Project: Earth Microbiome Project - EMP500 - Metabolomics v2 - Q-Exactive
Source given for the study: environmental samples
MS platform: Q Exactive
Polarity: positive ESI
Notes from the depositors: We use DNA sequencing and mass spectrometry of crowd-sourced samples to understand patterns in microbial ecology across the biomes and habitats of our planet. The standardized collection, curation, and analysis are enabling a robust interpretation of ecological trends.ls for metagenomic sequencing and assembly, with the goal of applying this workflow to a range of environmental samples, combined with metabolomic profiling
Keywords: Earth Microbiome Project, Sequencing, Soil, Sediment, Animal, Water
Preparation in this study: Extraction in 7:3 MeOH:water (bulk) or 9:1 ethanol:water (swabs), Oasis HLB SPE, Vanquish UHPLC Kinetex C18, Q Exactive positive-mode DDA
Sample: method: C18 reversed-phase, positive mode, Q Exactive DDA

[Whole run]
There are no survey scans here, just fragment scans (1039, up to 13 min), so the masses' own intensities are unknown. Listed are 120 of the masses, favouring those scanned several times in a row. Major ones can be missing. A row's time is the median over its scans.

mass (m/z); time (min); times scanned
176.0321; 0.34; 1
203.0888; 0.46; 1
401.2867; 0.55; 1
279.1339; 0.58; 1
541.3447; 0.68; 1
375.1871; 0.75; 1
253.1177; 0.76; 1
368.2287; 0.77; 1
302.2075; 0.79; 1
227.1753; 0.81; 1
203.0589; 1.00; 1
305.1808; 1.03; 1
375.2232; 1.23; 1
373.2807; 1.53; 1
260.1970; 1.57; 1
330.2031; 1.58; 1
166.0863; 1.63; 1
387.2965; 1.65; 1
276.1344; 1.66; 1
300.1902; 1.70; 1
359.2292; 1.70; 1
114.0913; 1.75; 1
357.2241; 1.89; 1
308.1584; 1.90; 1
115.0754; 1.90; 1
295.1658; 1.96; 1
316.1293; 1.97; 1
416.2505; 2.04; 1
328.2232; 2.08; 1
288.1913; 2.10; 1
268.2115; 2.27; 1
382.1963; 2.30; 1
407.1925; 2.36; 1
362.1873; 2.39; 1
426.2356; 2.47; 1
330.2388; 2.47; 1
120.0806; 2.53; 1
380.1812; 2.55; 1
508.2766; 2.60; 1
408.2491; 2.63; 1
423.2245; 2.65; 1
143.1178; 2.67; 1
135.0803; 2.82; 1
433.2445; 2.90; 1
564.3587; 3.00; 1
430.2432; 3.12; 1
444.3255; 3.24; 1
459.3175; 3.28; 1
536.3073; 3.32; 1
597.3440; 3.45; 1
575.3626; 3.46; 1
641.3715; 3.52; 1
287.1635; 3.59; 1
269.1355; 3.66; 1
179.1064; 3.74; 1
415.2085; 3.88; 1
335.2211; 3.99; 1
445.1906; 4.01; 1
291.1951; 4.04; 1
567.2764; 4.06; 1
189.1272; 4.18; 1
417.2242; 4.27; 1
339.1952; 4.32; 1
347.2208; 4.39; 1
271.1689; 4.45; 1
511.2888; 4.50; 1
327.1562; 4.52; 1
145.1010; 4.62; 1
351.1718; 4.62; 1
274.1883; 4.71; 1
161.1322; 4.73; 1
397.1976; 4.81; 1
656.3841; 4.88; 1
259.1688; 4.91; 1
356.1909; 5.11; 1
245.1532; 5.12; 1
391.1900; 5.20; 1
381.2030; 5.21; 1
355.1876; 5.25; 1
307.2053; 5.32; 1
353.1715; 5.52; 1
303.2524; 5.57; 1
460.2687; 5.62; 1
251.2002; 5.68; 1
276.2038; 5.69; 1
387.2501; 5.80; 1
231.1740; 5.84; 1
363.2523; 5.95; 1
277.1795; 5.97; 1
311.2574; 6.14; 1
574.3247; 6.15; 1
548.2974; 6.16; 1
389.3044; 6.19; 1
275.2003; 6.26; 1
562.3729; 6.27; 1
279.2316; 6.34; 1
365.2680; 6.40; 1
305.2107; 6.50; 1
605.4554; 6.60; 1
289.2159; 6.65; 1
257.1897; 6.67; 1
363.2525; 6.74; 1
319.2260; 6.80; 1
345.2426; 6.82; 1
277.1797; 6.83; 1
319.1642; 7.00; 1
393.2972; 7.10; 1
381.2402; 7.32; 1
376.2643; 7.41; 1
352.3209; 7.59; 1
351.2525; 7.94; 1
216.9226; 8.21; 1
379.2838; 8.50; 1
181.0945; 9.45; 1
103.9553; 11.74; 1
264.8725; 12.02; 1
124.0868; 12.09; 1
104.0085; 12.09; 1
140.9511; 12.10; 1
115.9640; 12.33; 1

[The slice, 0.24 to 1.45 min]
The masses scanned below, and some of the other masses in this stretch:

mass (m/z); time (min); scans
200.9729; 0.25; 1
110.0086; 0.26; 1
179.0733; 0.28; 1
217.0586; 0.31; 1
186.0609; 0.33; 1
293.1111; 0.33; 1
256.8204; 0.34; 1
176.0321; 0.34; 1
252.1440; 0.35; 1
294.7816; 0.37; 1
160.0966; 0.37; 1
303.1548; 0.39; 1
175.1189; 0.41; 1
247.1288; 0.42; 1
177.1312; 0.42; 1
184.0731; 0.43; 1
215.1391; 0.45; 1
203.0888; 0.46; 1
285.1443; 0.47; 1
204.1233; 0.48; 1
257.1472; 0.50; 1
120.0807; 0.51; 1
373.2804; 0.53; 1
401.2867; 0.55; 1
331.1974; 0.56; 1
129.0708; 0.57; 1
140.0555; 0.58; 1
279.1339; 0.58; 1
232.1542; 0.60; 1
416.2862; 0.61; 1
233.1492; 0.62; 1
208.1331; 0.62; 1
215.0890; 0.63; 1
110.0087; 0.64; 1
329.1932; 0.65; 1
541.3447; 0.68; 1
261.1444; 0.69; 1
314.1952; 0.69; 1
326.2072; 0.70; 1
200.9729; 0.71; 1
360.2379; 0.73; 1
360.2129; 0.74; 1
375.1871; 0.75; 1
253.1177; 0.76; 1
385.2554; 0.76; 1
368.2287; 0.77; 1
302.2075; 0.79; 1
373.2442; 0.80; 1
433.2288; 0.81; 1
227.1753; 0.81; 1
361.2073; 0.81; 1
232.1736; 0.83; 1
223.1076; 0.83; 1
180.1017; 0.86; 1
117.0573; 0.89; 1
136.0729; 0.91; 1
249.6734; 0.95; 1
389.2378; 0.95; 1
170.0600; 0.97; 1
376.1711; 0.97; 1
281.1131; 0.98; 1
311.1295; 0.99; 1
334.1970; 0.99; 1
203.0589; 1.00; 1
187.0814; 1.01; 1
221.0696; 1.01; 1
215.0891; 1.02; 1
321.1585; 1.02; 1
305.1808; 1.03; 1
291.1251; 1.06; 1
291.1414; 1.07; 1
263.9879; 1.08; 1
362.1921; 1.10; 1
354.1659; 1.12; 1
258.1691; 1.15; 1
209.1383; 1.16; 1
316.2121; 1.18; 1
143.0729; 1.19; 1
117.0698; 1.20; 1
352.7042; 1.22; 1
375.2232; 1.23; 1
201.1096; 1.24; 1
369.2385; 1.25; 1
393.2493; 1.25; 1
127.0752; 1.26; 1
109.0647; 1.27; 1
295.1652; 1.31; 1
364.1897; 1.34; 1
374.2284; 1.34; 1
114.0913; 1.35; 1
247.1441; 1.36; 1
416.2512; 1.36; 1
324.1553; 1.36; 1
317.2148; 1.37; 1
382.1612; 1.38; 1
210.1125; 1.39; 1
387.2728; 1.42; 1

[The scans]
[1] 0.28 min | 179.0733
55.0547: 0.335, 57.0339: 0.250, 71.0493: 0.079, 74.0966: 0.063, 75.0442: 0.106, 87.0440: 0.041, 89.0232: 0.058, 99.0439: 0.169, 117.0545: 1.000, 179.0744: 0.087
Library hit: C(CC(O)CC(=O)[O-])[S+](C)C; C7H14O3S; [M+H]+.
Fragment ions:
  179.0744: precursor
  117.0545: C5H9O3+ (C2H6S lost)
  99.0439: C5H7O2+
  89.0232: C3H5O3+ (C4H10S lost)
  87.0440: C4H7O2+ (C3H8OS lost)
  75.0442: C3H7O2+
  71.0493: C4H7O+
  57.0339: C3H5O+
  55.0547: C4H7+

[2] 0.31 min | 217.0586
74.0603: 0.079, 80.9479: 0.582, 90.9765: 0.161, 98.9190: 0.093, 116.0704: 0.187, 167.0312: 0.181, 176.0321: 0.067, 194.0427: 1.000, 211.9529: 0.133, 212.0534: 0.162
Fragments with one fitting formula: 74.0603 C3H8NO+. No confident formula. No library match.

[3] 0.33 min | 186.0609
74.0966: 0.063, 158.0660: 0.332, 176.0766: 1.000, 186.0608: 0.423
Mass differences fit CO to 158.0660. No confident formula. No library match.

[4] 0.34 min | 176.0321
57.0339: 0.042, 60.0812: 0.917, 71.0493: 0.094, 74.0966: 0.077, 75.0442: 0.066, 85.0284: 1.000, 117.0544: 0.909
Fragments with one fitting formula: 85.0284 C4H5O2+. Often a marker: 85.0284 (the acylcarnitine marker); isomers are possible. No confident formula. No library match.

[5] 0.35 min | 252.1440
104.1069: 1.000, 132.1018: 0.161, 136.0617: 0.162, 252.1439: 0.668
Best ion formula, uncertain: C10H22NO6+. Estimated probability 0.80.
Fragment ions:
  252.1439: precursor
  132.1018: C6H14NO2+
  104.1069: C5H14NO+

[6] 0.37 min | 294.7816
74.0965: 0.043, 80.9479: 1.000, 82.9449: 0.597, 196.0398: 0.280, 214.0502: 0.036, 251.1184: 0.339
Reads as inorganic or metal-containing ion. Estimated probability 0.80.

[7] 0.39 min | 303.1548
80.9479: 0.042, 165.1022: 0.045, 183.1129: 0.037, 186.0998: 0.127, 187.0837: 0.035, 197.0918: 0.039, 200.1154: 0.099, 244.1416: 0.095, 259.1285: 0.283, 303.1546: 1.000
Likely formula C13H22N2O6 ([M+H]+, ion C13H23N2O6+). Estimated probability 0.97.
Ranked candidates for C13H22N2O6 [M+H]+:
  CN=C1CC(O)(CO)CC(NC(C(=O)O)C(C)O)=C1OC, p=0.38
  COC1=C(NCC(C)O)CC(O)(CO)CC1=NCC(=O)O, p=0.14
  Palythinol, COC1=C(NC(C)CO)CC(O)(CO)CC1=NCC(=O)O, p=0.10
  other, p=0.38
Fragment ions:
  303.1546: precursor
  259.1285: C11H19N2O5+ (C2H4O lost)
  197.0918: C9H13N2O3+
  183.1129: C9H15N2O2+
  165.1022: C9H13N2O+

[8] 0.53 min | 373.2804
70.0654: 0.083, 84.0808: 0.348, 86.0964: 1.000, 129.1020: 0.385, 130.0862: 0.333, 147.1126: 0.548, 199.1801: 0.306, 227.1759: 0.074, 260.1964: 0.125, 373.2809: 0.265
[M+H]+, C18H36N4O4, CCC(C)C(N)C(=O)NC(C(=O)NC(CCCCN)C(=O)O)C(C)CC, isoleucylisoleucyllysine [level 2] Regioisomers cannot be ruled out by MS2.
Fragment ions:
  373.2809: precursor
  260.1964: C12H26N3O3+
  227.1759: C12H23N2O2+
  199.1801: C11H23N2O+
  147.1126: C6H15N2O2+
  130.0862: C6H12NO2+
  129.1020: C6H13N2O+
  86.0964: C5H12N+
  84.0808: C5H10N+
  70.0654: C4H8N+

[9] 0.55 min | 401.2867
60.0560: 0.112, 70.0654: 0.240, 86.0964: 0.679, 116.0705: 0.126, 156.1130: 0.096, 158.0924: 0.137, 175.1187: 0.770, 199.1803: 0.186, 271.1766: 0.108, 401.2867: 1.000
isoleucylleucylarginine, CCC(C)C(N)C(=O)NC(CC(C)C)C(=O)NC(CCCN=C(N)N)C(=O)O or a close isomer (C18H36N6O4, [M+H]+). Estimated probability 0.97.
Fragment ions:
  401.2867: precursor
  271.1766: C12H23N4O3+
  199.1803: C11H23N2O+
  175.1187: C6H15N4O2+
  158.0924: C6H12N3O2+
  156.1130: C7H14N3O+
  116.0705: C5H10NO2+
  86.0964: C5H12N+
  70.0654: C4H8N+

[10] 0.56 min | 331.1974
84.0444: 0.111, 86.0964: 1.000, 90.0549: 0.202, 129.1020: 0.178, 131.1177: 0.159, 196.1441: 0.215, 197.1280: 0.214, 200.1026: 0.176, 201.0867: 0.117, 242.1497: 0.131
Likely formula C14H26N4O5 ([M+H]+, ion C14H27N4O5+). Estimated probability 0.97.
Fragment ions:
  242.1497: C11H20N3O3+ (C3H7NO2 lost)
  201.0867: C8H13N2O4+
  200.1026: C8H14N3O3+
  197.1280: C10H17N2O2+
  196.1441: C10H18N3O+
  131.1177: C6H15N2O+
  129.1020: C6H13N2O+
  90.0549: C3H8NO2+
  86.0964: C5H12N+
  84.0444: C4H6NO+

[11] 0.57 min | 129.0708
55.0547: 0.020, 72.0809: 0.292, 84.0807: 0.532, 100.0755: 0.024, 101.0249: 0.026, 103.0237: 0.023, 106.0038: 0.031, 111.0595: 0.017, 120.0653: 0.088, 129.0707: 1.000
No confident formula. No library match.

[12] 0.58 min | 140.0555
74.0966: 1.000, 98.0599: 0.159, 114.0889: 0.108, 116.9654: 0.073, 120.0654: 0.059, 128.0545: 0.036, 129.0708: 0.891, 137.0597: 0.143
No confident formula. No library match.

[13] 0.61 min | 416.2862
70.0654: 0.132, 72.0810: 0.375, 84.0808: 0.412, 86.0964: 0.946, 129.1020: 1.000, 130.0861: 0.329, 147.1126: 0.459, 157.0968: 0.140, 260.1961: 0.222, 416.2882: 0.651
Likely formula C19H37N5O5 ([M+H]+, ion C19H38N5O5+). Estimated probability 0.99. Likely class: Polypeptides.
Fragment ions:
  416.2882: precursor
  260.1961: C12H26N3O3+
  157.0968: C7H13N2O2+
  147.1126: C6H15N2O2+
  130.0861: C6H12NO2+
  129.1020: C6H13N2O+
  86.0964: C5H12N+
  84.0808: C5H10N+
  72.0810: C4H10N+
  70.0654: C4H8N+

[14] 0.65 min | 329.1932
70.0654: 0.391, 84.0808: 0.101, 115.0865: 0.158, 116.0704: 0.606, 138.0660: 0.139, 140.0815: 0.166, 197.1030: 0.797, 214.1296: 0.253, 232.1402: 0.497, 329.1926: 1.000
Likely formula C13H24N6O4 ([M+H]+, ion C13H25N6O4+). Estimated probability 0.98. Likely class: Polypeptides.
Fragment ions:
  329.1926: precursor
  232.1402: C8H18N5O3+ (C5H7NO lost)
  214.1296: C8H16N5O2+
  197.1030: C8H13N4O2+
  140.0815: C6H10N3O+
  138.0660: C6H8N3O+
  116.0704: C5H10NO2+
  115.0865: C5H11N2O+
  84.0808: C5H10N+
  70.0654: C4H8N+

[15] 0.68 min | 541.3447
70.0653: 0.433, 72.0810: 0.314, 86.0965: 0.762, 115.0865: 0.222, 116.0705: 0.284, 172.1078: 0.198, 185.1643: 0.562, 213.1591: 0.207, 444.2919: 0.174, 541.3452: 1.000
Likely formula C24H44N8O6 ([M+H]+, ion C24H45N8O6+). Estimated probability 0.97. Likely class: Polypeptides.
Fragment ions:
  541.3452: precursor
  444.2919: C19H38N7O5+ (C5H7NO lost)
  213.1591: C11H21N2O2+
  185.1643: C10H21N2O+
  172.1078: C7H14N3O2+
  116.0705: C5H10NO2+
  115.0865: C5H11N2O+
  86.0965: C5H12N+
  72.0810: C4H10N+
  70.0653: C4H8N+

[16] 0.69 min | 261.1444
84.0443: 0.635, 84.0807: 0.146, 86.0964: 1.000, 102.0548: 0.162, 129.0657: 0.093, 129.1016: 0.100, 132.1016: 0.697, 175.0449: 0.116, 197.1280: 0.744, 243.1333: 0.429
Likely formula C11H20N2O5 ([M+H]+, ion C11H21N2O5+). Estimated probability 0.97.
Ranked candidates for C11H20N2O5 [M+H]+:
  Glu-Leu, CC(C)CC(NC(=O)C(N)CCC(=O)O)C(=O)O, p=0.50
  glutamylisoleucine, CCC(C)C(NC(=O)C(N)CCC(=O)O)C(=O)O, p=0.04
  other, p=0.46
Fragment ions:
  243.1333: C11H19N2O4+ (H2O lost)
  197.1280: C10H17N2O2+ (CH2O2 + H2O lost)
  132.1016: C6H14NO2+
  129.1016: C6H13N2O+
  129.0657: C5H9N2O2+
  102.0548: C4H8NO2+
  86.0964: C5H12N+
  84.0807: C5H10N+
  84.0443: C4H6NO+

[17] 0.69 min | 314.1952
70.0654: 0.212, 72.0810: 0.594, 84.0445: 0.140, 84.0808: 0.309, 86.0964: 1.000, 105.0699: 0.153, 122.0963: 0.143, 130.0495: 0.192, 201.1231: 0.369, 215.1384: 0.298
Fragments with one fitting formula: 130.0495 C5H8NO3+, 122.0963 C8H12N+, 105.0699 C8H9+, 86.0964 C5H12N+, 84.0808 C5H10N+, 84.0445 C4H6NO+, 72.0810 C4H10N+, 70.0654 C4H8N+. Often a marker: 86.0964 (leucine or isoleucine immonium), 84.0808 (lysine or pipecolate immonium), 70.0654 (proline immonium); isomers are possible. No confident formula. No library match.

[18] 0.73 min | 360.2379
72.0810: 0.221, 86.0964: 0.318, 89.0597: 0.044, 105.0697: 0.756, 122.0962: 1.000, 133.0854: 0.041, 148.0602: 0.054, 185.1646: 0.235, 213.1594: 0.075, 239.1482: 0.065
Best ion formula, uncertain: C18H34NO6+. Estimated probability 0.78.
Fragment ions:
  239.1482: C10H23O6+
  133.0854: C6H13O3+
  105.0697: C8H9+
  89.0597: C4H9O2+

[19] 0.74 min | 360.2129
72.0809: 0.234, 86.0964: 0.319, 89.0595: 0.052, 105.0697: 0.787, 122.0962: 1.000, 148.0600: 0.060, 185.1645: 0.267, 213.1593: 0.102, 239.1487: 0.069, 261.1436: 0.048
Likely formula C16H29N3O6 ([M+H]+, ion C16H30N3O6+). Estimated probability 1.00.
Fragment ions:
  261.1436: C11H21N2O5+ (C5H9NO lost)
  239.1487: C10H23O6+
  213.1593: C11H21N2O2+
  185.1645: C10H21N2O+
  148.0600: C5H10NO4+
  122.0962: C8H12N+
  105.0697: C8H9+
  89.0595: C4H9O2+
  86.0964: C5H12N+
  72.0809: C4H10N+

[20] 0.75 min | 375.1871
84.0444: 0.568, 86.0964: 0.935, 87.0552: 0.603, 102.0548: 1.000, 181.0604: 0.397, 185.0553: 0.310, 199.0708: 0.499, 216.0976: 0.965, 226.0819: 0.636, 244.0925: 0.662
Likely formula C15H26N4O7 ([M+H]+, ion C15H27N4O7+). Estimated probability 0.97.
Ranked candidates for C15H26N4O7 [M+H]+:
  Asn-Glu-Ile, CCC(C)C(NC(=O)C(CCC(=O)O)NC(=O)C(N)CC(N)=O)C(=O)O, p=0.09
  Asn-Glu-Leu, CC(C)CC(NC(=O)C(CCC(=O)O)NC(=O)C(N)CC(N)=O)C(=O)O, p=0.06
  other, p=0.85
Fragment ions:
  244.0925: C9H14N3O5+
  226.0819: C9H12N3O4+
  216.0976: C8H14N3O4+
  199.0708: C8H11N2O4+
  185.0553: C7H9N2O4+
  181.0604: C8H9N2O3+
  102.0548: C4H8NO2+
  87.0552: C3H7N2O+
  86.0964: C5H12N+
  84.0444: C4H6NO+

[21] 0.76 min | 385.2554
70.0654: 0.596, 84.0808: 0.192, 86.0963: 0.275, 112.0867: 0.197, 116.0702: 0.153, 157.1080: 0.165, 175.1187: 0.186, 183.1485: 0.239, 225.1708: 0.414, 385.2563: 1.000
Likely formula C17H32N6O4 ([M+H]+, ion C17H33N6O4+). Estimated probability 0.92.
Fragment ions:
  385.2563: precursor
  225.1708: C11H21N4O+
  183.1485: C10H19N2O+
  175.1187: C6H15N4O2+
  157.1080: C6H13N4O+
  116.0702: C5H10NO2+
  112.0867: C5H10N3+
  86.0963: C5H12N+
  84.0808: C5H10N+
  70.0654: C4H8N+

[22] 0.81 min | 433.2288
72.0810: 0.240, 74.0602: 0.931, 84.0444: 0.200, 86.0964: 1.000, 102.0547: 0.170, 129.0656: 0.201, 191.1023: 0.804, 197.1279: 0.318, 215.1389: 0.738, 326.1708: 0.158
Likely formula C18H32N4O8 ([M+H]+, ion C18H33N4O8+). Estimated probability 0.97.
Fragment ions:
  326.1708: C15H24N3O5+
  215.1389: C10H19N2O3+
  197.1279: C10H17N2O2+
  191.1023: C7H15N2O4+
  129.0656: C5H9N2O2+
  102.0547: C4H8NO2+
  86.0964: C5H12N+
  84.0444: C4H6NO+
  74.0602: C3H8NO+
  72.0810: C4H10N+

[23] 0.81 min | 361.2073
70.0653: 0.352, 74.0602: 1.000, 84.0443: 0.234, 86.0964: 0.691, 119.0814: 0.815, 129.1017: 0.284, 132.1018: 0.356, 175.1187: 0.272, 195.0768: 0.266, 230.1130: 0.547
Ranked ion formulas (unconfirmed): C15H29N4O6+ 0.67. The first would be C15H28N4O6 as [M+H]+. Assuming C15H29N4O6+: fragments: 230.1130 C9H16N3O4+, 195.0768 C9H11N2O3+, 175.1187 C6H15N4O2+, 132.1018 C6H14NO2+, 129.1017 C6H13N2O+, 119.0814 C4H11N2O2+, 86.0964 C5H12N+, 84.0443 C4H6NO+, 74.0602 C3H8NO+, 70.0653 C4H8N+. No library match.

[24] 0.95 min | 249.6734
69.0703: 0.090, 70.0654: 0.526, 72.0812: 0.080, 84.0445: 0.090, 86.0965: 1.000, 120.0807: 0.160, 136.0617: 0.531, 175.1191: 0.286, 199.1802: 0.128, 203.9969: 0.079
No confident formula. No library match.

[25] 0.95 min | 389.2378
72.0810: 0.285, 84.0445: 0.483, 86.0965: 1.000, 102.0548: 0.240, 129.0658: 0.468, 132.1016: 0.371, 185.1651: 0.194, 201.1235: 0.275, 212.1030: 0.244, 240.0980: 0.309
Best ion formula, uncertain: C17H33N4O6+. This scan alone may not settle the call. Estimated probability 0.54.
Fragment ions:
  240.0980: C12H16O5+•
  212.1030: C9H14N3O3+
  201.1235: C9H17N2O3+
  185.1651: C10H21N2O+
  132.1016: C6H14NO2+
  129.0658: C5H9N2O2+
  102.0548: C4H8NO2+
  86.0965: C5H12N+
  84.0445: C4H6NO+
  72.0810: C4H10N+

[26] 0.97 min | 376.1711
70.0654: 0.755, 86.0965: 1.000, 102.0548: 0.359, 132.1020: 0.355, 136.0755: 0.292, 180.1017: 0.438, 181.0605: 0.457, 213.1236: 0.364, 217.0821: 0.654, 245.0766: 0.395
Likely formula C15H25N3O8 ([M+H]+, ion C15H26N3O8+). Estimated probability 0.91.
Fragment ions:
  245.0766: C9H13N2O6+
  217.0821: C8H13N2O5+
  213.1236: C10H17N2O3+
  181.0605: C8H9N2O3+
  180.1017: C10H14NO2+
  136.0755: C8H10NO+
  132.1020: C6H14NO2+
  102.0548: C4H8NO2+
  86.0965: C5H12N+
  70.0654: C4H8N+

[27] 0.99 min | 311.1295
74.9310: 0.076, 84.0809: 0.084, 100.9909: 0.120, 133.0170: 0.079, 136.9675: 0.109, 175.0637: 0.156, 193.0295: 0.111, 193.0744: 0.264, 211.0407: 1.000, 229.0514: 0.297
Probably not a sample metabolite as such: calcium adduct ion, CaC12H28O4Cl+. Estimated probability 0.53.

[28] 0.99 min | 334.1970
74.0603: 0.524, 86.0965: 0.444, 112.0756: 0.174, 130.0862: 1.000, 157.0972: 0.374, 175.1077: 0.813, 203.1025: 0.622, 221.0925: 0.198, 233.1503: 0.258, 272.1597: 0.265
[M+H]+ of C14H27N3O6; a weak lead is Thr-Thr-Leu, CC(C)CC(NC(=O)C(NC(=O)C(N)C(C)O)C(C)O)C(=O)O or something close to it. Estimated probability 0.51.
Ranked candidates for C14H27N3O6 [M+H]+:
  Thr-Thr-Leu, CC(C)CC(NC(=O)C(NC(=O)C(N)C(C)O)C(C)O)C(=O)O, p=0.15
  Thr-Thr-Ile, CCC(C)C(NC(=O)C(NC(=O)C(N)C(C)O)C(C)O)C(=O)O, p=0.11
  other, p=0.74
Fragment ions:
  272.1597: C12H22N3O4+ (C2H6O2 lost)
  233.1503: C10H21N2O4+
  221.0925: C11H13N2O3+
  203.1025: C8H15N2O4+
  175.1077: C7H15N2O3+
  157.0972: C7H13N2O2+
  130.0862: C6H12NO2+
  112.0756: C6H10NO+
  86.0965: C5H12N+
  74.0603: C3H8NO+

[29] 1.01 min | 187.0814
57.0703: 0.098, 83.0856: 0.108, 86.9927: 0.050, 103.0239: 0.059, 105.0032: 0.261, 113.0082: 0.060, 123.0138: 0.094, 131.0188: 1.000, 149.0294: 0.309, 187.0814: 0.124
Mass differences fit C4H8 to 131.0188. No confident formula. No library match.

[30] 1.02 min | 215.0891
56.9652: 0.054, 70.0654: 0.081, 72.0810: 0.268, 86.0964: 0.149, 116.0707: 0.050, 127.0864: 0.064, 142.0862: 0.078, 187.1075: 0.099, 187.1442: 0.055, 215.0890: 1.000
Fragments with one fitting formula: 142.0862 C7H12NO2+, 72.0810 C4H10N+, 70.0654 C4H8N+. Often a marker: 70.0654 (proline immonium); isomers are possible. No confident formula. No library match.

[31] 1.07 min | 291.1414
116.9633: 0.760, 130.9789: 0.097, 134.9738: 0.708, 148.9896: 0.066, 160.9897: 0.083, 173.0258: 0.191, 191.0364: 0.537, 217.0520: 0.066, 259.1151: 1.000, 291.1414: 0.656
Probably not a sample metabolite as such: iron adduct ion, FeC16H27O+. Estimated probability 0.69.

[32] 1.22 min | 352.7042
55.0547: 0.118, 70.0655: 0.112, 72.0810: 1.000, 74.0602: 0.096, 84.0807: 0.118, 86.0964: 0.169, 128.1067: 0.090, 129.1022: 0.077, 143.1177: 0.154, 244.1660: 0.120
Fragments with one fitting formula: 143.1177 C7H15N2O+, 129.1022 C6H13N2O+, 128.1067 C7H14NO+, 86.0964 C5H12N+, 84.0807 C5H10N+, 74.0602 C3H8NO+, 72.0810 C4H10N+, 70.0655 C4H8N+, 55.0547 C4H7+. Often a marker: 86.0964 (leucine or isoleucine immonium); isomers are possible. No confident formula. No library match.

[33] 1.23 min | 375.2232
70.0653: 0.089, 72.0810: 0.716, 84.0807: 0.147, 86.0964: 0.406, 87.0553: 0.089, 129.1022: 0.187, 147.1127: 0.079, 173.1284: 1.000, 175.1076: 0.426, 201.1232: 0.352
Likely formula C16H30N4O6 ([M+H]+, ion C16H31N4O6+). Estimated probability 0.96.
Fragment ions:
  201.1232: C9H17N2O3+
  175.1076: C7H15N2O3+
  173.1284: C8H17N2O2+
  147.1127: C6H15N2O2+
  129.1022: C6H13N2O+
  87.0553: C3H7N2O+
  86.0964: C5H12N+
  84.0807: C5H10N+
  72.0810: C4H10N+
  70.0653: C4H8N+

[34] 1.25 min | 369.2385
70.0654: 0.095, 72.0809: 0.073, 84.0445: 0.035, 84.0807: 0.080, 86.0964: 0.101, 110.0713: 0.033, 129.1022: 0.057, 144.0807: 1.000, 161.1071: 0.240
Ranked ion formulas (unconfirmed): C19H33N2O5+ 0.55. The first would be C19H32N2O5 as [M+H]+. Assuming C19H33N2O5+: peaks explained: 161.1071 C10H13N2+, 144.0807 C10H10N+, 129.1022 C6H13N2O+, 86.0964 C5H12N+, 84.0807 C5H10N+, 72.0809 C4H10N+, 70.0654 C4H8N+. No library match.

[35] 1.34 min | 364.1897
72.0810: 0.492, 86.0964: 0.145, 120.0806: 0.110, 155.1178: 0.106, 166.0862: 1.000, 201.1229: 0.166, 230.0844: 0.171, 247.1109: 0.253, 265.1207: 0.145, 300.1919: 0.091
Likely formula C15H29N3O5S ([M+H]+, ion C15H30N3O5S+). Estimated probability 0.74.
Ranked candidates for C15H29N3O5S [M+H]+:
  CC(C)C(N)C(=O)NC(CCS(C)=O)C(=O)NC(C(=O)O)C(C)C (in silico), p=0.18
  other, p=0.82
Fragment ions:
  300.1919: C14H26N3O4+ (CH4OS lost)
  265.1207: C10H21N2O4S+ (C5H9NO lost)
  247.1109: C10H19N2O3S+
  230.0844: C10H16NO3S+
  201.1229: C9H17N2O3+
  166.0862: C9H12NO2+
  155.1178: C8H15N2O+
  120.0806: C8H10N+
  86.0964: C5H12N+
  72.0810: C4H10N+

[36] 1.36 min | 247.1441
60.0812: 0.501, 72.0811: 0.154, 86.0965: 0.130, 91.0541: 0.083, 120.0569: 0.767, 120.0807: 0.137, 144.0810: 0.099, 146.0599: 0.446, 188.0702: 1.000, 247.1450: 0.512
Composition C14H19N2O2+; not identified further. Estimated probability 1.00.
Fragment ions:
  247.1450: precursor
  188.0702: C11H10NO2+ (C3H9N lost)
  146.0599: C9H8NO+
  144.0810: C10H10N+
  120.0807: C8H10N+
  120.0569: C8H8O+•
  91.0541: C7H7+
  86.0965: C5H12N+
  72.0811: C4H10N+
  60.0812: C3H10N+

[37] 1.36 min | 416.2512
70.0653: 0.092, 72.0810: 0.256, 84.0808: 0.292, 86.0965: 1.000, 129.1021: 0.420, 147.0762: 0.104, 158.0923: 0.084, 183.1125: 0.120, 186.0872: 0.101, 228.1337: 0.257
Likely formula C18H33N5O6 ([M+H]+, ion C18H34N5O6+). Estimated probability 0.93. Likely class: Polypeptides.
Fragment ions:
  228.1337: C10H18N3O3+
  186.0872: C7H12N3O3+
  183.1125: C9H15N2O2+
  158.0923: C6H12N3O2+
  147.0762: C5H11N2O3+
  129.1021: C6H13N2O+
  86.0965: C5H12N+
  84.0808: C5H10N+
  72.0810: C4H10N+
  70.0653: C4H8N+

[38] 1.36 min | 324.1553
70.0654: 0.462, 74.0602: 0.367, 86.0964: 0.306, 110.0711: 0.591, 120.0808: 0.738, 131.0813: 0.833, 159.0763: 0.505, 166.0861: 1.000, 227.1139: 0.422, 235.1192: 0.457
Likely formula C15H21N3O5 ([M+H]+, ion C15H22N3O5+). Estimated probability 0.94.
Ranked candidates for C15H21N3O5 [M+H]+:
  Ala-Ser-Phe, CC(N)C(=O)NC(CO)C(=O)NC(Cc1ccccc1)C(=O)O, p=0.22
  Gly-Thr-Phe, CC(O)C(NC(=O)CN)C(=O)NC(Cc1ccccc1)C(=O)O, p=0.03
  other, p=0.75
Fragment ions:
  235.1192: C13H17NO3+•
  166.0861: C9H12NO2+
  159.0763: C6H11N2O3+
  131.0813: C5H11N2O2+
  120.0808: C8H10N+
  110.0711: C5H8N3+
  86.0964: C5H12N+
  74.0602: C3H8NO+
  70.0654: C4H8N+

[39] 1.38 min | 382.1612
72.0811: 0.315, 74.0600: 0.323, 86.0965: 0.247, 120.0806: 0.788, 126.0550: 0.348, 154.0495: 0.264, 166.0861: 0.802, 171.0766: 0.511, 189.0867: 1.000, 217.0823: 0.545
Likely formula C17H23N3O7 ([M+H]+, ion C17H24N3O7+). Estimated probability 0.97.
Ranked candidates for C17H23N3O7 [M+H]+:
  Thr-Asp-Phe, CC(O)C(N)C(=O)NC(CC(=O)O)C(=O)NC(Cc1ccccc1)C(=O)O, p=0.11
  Asp-Thr-Phe, CC(O)C(NC(=O)C(N)CC(=O)O)C(=O)NC(Cc1ccccc1)C(=O)O, p=0.07
  Glu-Ser-Phe, NC(CCC(=O)O)C(=O)NC(CO)C(=O)NC(Cc1ccccc1)C(=O)O, p=0.03
  other, p=0.79
Fragment ions:
  217.0823: C8H13N2O5+
  189.0867: C7H13N2O4+
  171.0766: C7H11N2O3+
  166.0861: C9H12NO2+
  154.0495: C7H8NO3+
  126.0550: C6H8NO2+
  120.0806: C8H10N+
  86.0965: C5H12N+
  74.0600: C3H8NO+
  72.0811: C4H10N+

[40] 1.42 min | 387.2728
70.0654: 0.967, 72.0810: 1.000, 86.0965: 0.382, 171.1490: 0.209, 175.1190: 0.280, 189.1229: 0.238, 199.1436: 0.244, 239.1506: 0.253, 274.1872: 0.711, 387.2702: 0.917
Likely formula C17H34N6O4 ([M+H]+, ion C17H35N6O4+). Estimated probability 0.95.
Fragment ions:
  387.2702: precursor
  274.1872: C11H24N5O3+
  239.1506: C11H19N4O2+
  199.1436: C10H19N2O2+
  189.1229: C8H17N2O3+
  175.1190: C6H15N4O2+
  171.1490: C9H19N2O+
  86.0965: C5H12N+
  72.0810: C4H10N+
  70.0654: C4H8N+

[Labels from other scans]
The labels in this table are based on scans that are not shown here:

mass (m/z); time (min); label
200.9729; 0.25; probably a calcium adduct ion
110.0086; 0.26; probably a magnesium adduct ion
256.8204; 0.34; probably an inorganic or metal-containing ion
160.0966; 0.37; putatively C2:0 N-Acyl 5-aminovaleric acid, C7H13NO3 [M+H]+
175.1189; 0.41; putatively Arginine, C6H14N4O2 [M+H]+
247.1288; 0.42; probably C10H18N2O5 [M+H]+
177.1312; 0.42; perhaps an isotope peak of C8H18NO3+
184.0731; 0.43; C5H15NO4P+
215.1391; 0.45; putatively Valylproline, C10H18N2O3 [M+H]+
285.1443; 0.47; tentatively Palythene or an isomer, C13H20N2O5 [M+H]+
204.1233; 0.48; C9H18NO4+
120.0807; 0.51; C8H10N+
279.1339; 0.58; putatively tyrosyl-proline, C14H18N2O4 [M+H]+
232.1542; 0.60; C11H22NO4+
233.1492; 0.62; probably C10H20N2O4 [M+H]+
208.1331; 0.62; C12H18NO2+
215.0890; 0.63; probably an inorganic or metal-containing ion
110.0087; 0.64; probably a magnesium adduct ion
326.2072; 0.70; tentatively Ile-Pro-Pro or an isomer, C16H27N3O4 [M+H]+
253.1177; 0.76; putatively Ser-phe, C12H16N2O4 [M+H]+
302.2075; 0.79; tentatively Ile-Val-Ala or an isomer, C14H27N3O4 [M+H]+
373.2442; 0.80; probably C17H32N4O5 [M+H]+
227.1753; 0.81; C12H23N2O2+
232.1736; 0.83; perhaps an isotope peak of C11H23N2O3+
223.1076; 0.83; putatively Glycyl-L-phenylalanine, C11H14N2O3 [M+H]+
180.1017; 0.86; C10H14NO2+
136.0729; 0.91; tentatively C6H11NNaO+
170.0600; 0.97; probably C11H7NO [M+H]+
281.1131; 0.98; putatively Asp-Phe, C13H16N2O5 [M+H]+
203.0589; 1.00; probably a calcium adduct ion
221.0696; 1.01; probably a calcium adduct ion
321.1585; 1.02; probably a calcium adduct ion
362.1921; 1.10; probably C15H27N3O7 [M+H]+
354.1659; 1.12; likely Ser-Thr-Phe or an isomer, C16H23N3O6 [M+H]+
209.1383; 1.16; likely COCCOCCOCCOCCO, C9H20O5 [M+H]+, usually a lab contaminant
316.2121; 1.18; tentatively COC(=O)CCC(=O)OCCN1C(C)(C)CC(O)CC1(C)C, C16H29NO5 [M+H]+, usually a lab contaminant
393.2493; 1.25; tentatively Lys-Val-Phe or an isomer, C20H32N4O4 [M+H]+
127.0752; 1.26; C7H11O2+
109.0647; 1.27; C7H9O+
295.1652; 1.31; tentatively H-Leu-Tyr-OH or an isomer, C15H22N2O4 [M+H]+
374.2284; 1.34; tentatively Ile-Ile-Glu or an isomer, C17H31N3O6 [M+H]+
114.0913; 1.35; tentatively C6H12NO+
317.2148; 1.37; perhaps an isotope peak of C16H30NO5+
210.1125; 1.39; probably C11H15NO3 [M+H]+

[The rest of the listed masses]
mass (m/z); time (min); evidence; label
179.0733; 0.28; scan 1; putatively C[S+](C)CCC(O)CC(=O)[O-], C7H14O3S [M+H]+
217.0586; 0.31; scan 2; unassigned
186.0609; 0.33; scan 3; unassigned
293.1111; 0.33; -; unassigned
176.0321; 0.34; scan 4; unassigned
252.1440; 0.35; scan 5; tentatively C10H22NO6+
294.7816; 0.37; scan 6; probably an inorganic or metal-containing ion
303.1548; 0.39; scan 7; probably C13H22N2O6 [M+H]+
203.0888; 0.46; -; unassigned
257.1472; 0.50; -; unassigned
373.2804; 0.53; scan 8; putatively isoleucylisoleucyllysine or an isomer, C18H36N4O4 [M+H]+
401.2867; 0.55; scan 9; isoleucylleucylarginine or an isomer, C18H36N6O4 [M+H]+
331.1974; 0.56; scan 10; probably C14H26N4O5 [M+H]+
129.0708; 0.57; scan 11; unassigned
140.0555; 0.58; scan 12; unassigned
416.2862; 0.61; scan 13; probably C19H37N5O5 [M+H]+
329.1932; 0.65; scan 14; probably C13H24N6O4 [M+H]+
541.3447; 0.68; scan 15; probably C24H44N8O6 [M+H]+
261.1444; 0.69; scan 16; probably C11H20N2O5 [M+H]+
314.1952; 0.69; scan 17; unassigned
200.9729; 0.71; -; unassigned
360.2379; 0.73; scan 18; tentatively C18H34NO6+
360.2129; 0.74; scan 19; probably C16H29N3O6 [M+H]+
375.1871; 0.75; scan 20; probably C15H26N4O7 [M+H]+
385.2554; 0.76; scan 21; probably C17H32N6O4 [M+H]+
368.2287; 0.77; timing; probably [M+H-NH3]+ of the molecule that gives 385.2554 (C17H32N6O4)
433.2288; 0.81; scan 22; probably C18H32N4O8 [M+H]+
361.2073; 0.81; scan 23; unassigned
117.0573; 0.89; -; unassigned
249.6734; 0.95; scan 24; unassigned
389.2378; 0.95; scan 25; tentatively C17H33N4O6+
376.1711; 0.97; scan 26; probably C15H25N3O8 [M+H]+
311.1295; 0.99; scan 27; probably a calcium adduct ion
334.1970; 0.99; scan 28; tentatively Thr-Thr-Leu or an isomer, C14H27N3O6 [M+H]+
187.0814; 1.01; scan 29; unassigned
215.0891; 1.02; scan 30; unassigned
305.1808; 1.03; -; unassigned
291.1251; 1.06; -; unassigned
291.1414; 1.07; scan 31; probably an iron adduct ion
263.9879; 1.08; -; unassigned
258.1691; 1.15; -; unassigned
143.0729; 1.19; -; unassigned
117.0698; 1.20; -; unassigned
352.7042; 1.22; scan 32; unassigned
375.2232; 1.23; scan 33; probably C16H30N4O6 [M+H]+
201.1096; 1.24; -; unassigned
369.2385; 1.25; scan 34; unassigned
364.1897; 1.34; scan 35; probably C15H29N3O5S [M+H]+
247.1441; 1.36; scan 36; C14H19N2O2+
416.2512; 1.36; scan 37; probably C18H33N5O6 [M+H]+
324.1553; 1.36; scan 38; probably C15H21N3O5 [M+H]+
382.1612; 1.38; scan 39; probably C17H23N3O7 [M+H]+
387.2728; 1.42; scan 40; probably C17H34N6O4 [M+H]+

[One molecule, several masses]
- At 0.76 min, 2 masses probably come from one molecule, C17H32N6O4: 385.2554 [M+H]+ and 368.2287 [M+H-NH3]+.